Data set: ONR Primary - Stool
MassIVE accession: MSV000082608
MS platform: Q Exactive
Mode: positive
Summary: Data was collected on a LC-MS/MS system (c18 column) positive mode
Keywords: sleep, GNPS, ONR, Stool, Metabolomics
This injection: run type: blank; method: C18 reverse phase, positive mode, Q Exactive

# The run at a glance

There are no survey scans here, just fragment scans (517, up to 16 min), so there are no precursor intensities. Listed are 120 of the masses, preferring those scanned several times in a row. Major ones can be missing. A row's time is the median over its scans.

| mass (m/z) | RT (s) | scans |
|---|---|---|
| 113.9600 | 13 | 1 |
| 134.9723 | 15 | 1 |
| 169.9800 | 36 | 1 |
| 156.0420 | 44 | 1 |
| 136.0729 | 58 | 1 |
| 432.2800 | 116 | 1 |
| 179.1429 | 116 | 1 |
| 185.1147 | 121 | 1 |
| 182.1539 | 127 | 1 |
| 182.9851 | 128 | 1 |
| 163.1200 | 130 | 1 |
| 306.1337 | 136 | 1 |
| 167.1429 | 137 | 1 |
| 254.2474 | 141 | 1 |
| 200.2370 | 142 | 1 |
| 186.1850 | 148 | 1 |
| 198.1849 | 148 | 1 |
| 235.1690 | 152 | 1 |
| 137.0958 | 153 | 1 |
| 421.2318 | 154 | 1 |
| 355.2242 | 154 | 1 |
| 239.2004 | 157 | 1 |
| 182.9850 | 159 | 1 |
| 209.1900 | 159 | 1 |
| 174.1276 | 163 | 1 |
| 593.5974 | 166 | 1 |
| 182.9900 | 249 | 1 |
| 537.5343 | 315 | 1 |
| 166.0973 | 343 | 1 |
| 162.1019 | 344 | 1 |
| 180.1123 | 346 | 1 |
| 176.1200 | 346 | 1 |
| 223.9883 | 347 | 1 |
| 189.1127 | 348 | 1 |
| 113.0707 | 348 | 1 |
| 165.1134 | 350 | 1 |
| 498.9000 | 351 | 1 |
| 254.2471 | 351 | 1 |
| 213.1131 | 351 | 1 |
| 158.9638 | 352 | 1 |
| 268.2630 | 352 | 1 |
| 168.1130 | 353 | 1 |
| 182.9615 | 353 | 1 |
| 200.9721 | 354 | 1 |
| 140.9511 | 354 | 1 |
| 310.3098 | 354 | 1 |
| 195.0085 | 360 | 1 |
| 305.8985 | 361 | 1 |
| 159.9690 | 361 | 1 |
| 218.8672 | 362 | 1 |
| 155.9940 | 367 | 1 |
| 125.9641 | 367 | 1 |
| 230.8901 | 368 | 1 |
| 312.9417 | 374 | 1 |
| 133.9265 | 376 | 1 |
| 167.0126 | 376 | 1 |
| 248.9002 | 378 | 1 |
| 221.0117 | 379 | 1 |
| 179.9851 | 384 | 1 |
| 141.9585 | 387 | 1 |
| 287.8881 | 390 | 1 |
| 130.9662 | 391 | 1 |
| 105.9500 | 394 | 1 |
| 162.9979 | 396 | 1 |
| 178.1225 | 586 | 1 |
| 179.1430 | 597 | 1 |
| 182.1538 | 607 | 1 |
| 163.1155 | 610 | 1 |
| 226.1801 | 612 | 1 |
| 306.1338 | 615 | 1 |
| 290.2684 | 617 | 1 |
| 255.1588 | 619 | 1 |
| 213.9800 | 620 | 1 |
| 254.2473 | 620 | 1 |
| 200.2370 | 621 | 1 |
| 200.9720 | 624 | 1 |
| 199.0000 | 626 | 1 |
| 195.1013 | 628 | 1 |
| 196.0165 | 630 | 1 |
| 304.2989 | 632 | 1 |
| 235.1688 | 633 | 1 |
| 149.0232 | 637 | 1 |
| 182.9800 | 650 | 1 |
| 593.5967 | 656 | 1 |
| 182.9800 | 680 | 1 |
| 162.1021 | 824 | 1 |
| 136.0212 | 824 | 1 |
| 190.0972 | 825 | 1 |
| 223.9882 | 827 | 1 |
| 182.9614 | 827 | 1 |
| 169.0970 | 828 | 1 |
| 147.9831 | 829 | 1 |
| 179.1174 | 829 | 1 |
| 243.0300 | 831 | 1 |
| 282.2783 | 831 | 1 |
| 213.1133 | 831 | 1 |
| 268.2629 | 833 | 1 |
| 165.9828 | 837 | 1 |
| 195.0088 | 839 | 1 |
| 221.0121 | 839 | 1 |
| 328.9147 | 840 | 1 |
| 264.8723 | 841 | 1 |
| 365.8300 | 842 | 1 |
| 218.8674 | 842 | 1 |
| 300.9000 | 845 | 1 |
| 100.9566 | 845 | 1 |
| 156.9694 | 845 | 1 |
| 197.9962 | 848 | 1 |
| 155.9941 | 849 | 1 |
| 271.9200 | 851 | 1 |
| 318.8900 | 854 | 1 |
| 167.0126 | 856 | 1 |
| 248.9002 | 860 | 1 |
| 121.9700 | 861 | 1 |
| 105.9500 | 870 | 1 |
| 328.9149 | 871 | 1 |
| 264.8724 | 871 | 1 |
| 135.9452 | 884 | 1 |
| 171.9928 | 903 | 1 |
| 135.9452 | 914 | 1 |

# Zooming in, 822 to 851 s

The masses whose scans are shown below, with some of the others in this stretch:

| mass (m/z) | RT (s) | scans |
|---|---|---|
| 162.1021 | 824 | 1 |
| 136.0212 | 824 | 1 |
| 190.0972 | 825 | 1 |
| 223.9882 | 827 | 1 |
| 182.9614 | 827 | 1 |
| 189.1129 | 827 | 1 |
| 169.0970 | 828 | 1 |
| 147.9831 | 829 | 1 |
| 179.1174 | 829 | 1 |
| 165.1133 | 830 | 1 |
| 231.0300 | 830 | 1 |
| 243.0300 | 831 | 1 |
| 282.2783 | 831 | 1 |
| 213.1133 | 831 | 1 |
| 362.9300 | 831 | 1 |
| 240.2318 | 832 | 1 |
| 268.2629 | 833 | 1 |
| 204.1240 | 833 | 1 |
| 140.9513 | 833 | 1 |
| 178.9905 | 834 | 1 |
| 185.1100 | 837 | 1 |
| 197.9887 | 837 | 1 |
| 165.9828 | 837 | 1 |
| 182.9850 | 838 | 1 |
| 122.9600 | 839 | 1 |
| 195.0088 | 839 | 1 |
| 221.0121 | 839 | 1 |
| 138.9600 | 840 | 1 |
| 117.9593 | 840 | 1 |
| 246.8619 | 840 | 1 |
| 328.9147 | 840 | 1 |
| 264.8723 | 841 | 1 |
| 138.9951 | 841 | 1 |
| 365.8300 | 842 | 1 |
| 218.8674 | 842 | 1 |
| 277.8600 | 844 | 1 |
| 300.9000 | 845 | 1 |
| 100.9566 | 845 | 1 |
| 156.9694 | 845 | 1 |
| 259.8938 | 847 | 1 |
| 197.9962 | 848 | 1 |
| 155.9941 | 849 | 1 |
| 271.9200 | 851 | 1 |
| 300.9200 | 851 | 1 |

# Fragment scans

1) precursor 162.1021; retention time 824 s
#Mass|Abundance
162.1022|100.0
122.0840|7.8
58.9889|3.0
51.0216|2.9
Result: Ion C9H12N3+, likely [M+H]+ of C9H11N3; structure open.
Annotated peaks:
  122.0840: C7H10N2+•
  162.1022: C9H12N3+ precursor

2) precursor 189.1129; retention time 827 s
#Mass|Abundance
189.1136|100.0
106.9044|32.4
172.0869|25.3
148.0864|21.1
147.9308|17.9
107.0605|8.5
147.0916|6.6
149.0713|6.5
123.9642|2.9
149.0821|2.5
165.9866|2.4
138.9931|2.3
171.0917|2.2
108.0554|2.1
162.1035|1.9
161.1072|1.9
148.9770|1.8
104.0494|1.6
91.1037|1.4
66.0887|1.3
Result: Ion formula C10H13N4+; adduct and structure open.
Annotated peaks:
  104.0494: C7H6N+ (C3H7N3 lost)
  107.0605: C6H7N2+ (C4H6N2 lost)
  108.0554: C5H6N3+ (C5H7N lost)
  147.0916: C9H11N2+ (CH2N2 lost)
  148.0864: C8H10N3+ (C2H3N lost)
  149.0821: C7H9N4+ (C3H4 lost)
  172.0869: C10H10N3+ (NH3 lost)
  189.1136: C10H13N4+ precursor

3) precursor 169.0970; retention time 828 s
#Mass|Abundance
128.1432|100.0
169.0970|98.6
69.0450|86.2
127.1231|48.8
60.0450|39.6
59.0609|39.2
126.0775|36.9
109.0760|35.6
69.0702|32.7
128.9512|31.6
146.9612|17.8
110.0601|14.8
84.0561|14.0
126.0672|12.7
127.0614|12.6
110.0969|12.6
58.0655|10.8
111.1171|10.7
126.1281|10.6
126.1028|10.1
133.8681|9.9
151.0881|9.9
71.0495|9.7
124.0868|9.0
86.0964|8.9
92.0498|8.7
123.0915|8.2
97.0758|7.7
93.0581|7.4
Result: Ion C8H13N2O2+, likely [M+H]+ of C8H12N2O2; structure open.
Annotated peaks:
  58.0655: C3H8N+ (C5H5NO2 lost)
  59.0609: C2H7N2+ (C6H6O2 lost)
  60.0450: C2H6NO+ (C6H7NO lost)
  69.0450: C3H5N2+ (C5H8O2 lost)
  69.0702: C5H9+ (C3H4N2O2 lost)
  86.0964: C5H12N+ (C3HNO2 lost)
  92.0498: C6H6N+ (C2H7NO2 lost)
  97.0758: C5H9N2+ (C3H4O2 lost)
  109.0760: C6H9N2+ (C2H4O2 lost)
  110.0601: C6H8NO+ (C2H5NO lost)
  110.0969: C7H12N+ (CHNO2 lost)
  123.0915: C7H11N2+ (CH2O2 lost)
  169.0970: C8H13N2O2+ precursor
Structure candidates for C8H12N2O2 [M+H]+, most likely first:
  COC(=O)C(C)(C)c1cnc[nH]1 (in silico): 0.08
  3-(4-ethylimidazol-1-yl)propanoic acid, CCc1cn(CCC(=O)O)cn1: 0.04
  something else: 0.88

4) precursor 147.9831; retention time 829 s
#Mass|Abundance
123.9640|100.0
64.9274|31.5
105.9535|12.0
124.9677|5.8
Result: Reads as inorganic or metal-containing ion.

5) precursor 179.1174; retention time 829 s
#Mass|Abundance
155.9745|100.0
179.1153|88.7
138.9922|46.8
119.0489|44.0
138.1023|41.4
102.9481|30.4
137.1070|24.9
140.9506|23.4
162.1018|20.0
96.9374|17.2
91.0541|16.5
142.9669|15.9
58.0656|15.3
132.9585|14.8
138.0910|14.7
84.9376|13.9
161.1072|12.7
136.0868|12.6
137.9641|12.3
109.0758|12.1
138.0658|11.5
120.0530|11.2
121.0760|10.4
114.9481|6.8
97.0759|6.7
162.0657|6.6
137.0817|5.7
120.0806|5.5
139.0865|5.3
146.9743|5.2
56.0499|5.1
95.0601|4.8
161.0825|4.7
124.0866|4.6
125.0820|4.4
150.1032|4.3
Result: Neutral losses: H2O to 161.1072, C2H2O to 137.1070.

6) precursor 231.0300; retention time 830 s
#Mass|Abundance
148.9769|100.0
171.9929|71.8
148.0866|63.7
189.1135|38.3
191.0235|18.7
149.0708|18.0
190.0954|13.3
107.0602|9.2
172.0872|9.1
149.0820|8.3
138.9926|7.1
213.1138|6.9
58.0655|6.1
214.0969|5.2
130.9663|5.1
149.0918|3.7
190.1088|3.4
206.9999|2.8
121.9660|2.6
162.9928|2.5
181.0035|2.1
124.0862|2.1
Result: Likely iron adduct ion: FeC6H13N3O3+.

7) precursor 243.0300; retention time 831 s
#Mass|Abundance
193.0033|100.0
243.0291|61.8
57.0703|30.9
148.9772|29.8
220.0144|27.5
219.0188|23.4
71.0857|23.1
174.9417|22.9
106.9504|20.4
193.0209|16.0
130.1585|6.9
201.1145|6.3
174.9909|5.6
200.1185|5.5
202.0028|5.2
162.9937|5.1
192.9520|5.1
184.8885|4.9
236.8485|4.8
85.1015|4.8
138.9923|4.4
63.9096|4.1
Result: Likely iron adduct ion: FeC7H13N3O3+.

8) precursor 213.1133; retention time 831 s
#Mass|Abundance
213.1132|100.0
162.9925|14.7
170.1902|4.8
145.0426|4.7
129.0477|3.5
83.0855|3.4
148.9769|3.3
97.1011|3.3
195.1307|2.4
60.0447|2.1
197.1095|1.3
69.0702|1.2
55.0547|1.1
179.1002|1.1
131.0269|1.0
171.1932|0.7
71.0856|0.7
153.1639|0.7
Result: Ion formula probably C12H13N4+. This ion alone may not settle the call.

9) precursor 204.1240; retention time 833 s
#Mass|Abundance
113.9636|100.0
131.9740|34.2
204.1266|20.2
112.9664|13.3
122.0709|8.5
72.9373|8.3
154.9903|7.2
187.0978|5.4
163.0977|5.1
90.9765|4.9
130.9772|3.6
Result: Ion formula probably C10H14N5+. This spectrum alone may not be enough to confirm it. Some main peaks are unassigned, so the spectrum may be mixed.

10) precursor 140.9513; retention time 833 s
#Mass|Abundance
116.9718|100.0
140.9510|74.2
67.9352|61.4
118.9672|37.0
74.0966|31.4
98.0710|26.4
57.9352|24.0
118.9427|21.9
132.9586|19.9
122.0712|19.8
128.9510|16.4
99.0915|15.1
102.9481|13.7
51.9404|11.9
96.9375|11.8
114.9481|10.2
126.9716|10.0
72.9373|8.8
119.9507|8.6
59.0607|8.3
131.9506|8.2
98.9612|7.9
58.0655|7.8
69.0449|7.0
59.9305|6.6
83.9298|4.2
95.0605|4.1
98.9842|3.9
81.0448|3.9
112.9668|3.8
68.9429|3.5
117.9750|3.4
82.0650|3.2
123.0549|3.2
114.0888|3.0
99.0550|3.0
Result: Reads as inorganic or metal-containing ion.

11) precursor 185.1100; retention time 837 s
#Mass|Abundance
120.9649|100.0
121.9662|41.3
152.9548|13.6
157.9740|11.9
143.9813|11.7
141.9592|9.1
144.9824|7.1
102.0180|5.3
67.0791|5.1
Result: Reads as inorganic or metal-containing ion.

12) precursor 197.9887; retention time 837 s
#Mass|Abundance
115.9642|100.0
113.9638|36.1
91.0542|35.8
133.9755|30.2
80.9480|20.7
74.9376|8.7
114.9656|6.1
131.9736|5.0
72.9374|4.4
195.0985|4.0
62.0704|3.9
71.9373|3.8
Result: Reads as inorganic or metal-containing ion.

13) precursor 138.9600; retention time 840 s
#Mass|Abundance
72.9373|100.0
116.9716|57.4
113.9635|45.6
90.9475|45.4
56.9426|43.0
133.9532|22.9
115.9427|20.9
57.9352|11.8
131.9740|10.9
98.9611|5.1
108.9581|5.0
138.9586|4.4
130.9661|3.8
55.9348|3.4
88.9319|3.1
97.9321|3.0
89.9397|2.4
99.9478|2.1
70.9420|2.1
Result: Reads as inorganic or metal-containing ion.

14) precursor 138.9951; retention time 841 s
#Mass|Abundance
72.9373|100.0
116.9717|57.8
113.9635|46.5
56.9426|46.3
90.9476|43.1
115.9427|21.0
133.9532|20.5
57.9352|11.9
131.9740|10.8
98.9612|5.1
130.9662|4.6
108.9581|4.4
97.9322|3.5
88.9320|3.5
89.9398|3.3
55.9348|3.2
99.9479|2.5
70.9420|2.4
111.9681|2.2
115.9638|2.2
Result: Reads as inorganic or metal-containing ion.

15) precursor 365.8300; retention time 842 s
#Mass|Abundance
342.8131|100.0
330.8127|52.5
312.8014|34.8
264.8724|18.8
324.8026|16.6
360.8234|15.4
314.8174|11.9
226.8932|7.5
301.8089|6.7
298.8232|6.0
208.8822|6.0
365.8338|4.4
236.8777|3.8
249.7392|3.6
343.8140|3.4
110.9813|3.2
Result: Reads as inorganic or metal-containing ion.

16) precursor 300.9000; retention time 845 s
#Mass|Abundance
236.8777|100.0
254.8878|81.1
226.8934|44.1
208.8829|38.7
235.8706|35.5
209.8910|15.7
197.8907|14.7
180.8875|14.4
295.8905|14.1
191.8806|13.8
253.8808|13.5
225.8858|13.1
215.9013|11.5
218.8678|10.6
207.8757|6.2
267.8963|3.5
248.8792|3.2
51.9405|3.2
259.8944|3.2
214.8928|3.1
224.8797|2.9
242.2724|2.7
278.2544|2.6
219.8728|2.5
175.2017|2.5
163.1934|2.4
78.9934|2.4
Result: Reads as inorganic or metal-containing ion.

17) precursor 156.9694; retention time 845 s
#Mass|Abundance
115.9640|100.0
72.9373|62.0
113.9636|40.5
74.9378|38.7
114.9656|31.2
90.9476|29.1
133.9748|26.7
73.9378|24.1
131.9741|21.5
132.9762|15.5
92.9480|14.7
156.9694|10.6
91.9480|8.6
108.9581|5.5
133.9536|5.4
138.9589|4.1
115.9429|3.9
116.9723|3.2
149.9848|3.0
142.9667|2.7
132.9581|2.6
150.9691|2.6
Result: Reads as inorganic or metal-containing ion.

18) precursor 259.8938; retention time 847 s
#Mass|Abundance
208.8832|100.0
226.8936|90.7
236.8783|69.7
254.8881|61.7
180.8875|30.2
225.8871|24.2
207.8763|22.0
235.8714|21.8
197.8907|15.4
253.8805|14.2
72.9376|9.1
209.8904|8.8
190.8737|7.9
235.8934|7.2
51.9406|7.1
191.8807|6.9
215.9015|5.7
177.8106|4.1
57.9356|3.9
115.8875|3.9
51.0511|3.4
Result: Reads as inorganic or metal-containing ion.

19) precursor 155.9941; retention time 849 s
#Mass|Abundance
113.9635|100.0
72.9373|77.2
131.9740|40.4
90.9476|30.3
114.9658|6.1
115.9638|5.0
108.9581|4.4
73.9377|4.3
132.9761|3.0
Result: Reads as inorganic or metal-containing ion.

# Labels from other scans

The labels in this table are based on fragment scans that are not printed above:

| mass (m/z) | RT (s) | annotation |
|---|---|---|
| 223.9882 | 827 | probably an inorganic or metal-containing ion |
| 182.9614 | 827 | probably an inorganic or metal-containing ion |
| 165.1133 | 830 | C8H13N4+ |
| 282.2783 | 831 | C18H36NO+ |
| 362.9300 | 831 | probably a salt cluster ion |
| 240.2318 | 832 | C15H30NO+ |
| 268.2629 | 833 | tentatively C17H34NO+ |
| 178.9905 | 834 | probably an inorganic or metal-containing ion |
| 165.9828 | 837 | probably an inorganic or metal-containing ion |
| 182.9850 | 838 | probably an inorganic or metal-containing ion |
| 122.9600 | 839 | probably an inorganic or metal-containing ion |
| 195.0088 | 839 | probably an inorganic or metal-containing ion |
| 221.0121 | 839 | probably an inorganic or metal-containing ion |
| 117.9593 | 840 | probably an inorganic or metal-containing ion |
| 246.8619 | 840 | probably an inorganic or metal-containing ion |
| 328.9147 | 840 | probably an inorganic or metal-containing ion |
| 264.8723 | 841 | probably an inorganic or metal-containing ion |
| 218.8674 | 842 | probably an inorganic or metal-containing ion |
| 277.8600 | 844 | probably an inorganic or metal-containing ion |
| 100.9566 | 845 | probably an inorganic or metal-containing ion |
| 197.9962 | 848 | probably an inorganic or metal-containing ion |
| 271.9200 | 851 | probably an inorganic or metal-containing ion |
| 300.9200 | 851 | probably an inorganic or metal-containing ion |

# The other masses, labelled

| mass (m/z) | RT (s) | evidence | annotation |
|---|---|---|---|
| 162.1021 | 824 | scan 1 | probably C9H11N3 [M+H]+ |
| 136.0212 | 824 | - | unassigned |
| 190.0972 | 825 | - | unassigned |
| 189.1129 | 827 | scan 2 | C10H13N4+ |
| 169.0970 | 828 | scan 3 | probably C8H12N2O2 [M+H]+ |
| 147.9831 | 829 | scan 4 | probably an inorganic or metal-containing ion |
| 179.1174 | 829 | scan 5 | unassigned |
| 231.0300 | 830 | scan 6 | probably an iron adduct ion |
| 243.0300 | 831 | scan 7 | probably an iron adduct ion |
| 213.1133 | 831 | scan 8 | tentatively C12H13N4+ |
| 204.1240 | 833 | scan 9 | tentatively C10H14N5+ (the spectrum may be mixed) |
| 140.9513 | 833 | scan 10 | probably an inorganic or metal-containing ion |
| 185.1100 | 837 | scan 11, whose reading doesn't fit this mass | unassigned |
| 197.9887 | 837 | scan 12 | probably an inorganic or metal-containing ion |
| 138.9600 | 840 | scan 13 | probably an inorganic or metal-containing ion |
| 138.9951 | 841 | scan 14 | probably an inorganic or metal-containing ion |
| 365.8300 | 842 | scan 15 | probably an inorganic or metal-containing ion |
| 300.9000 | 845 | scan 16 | probably an inorganic or metal-containing ion |
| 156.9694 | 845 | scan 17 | probably an inorganic or metal-containing ion |
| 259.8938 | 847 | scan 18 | probably an inorganic or metal-containing ion |
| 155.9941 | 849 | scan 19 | probably an inorganic or metal-containing ion |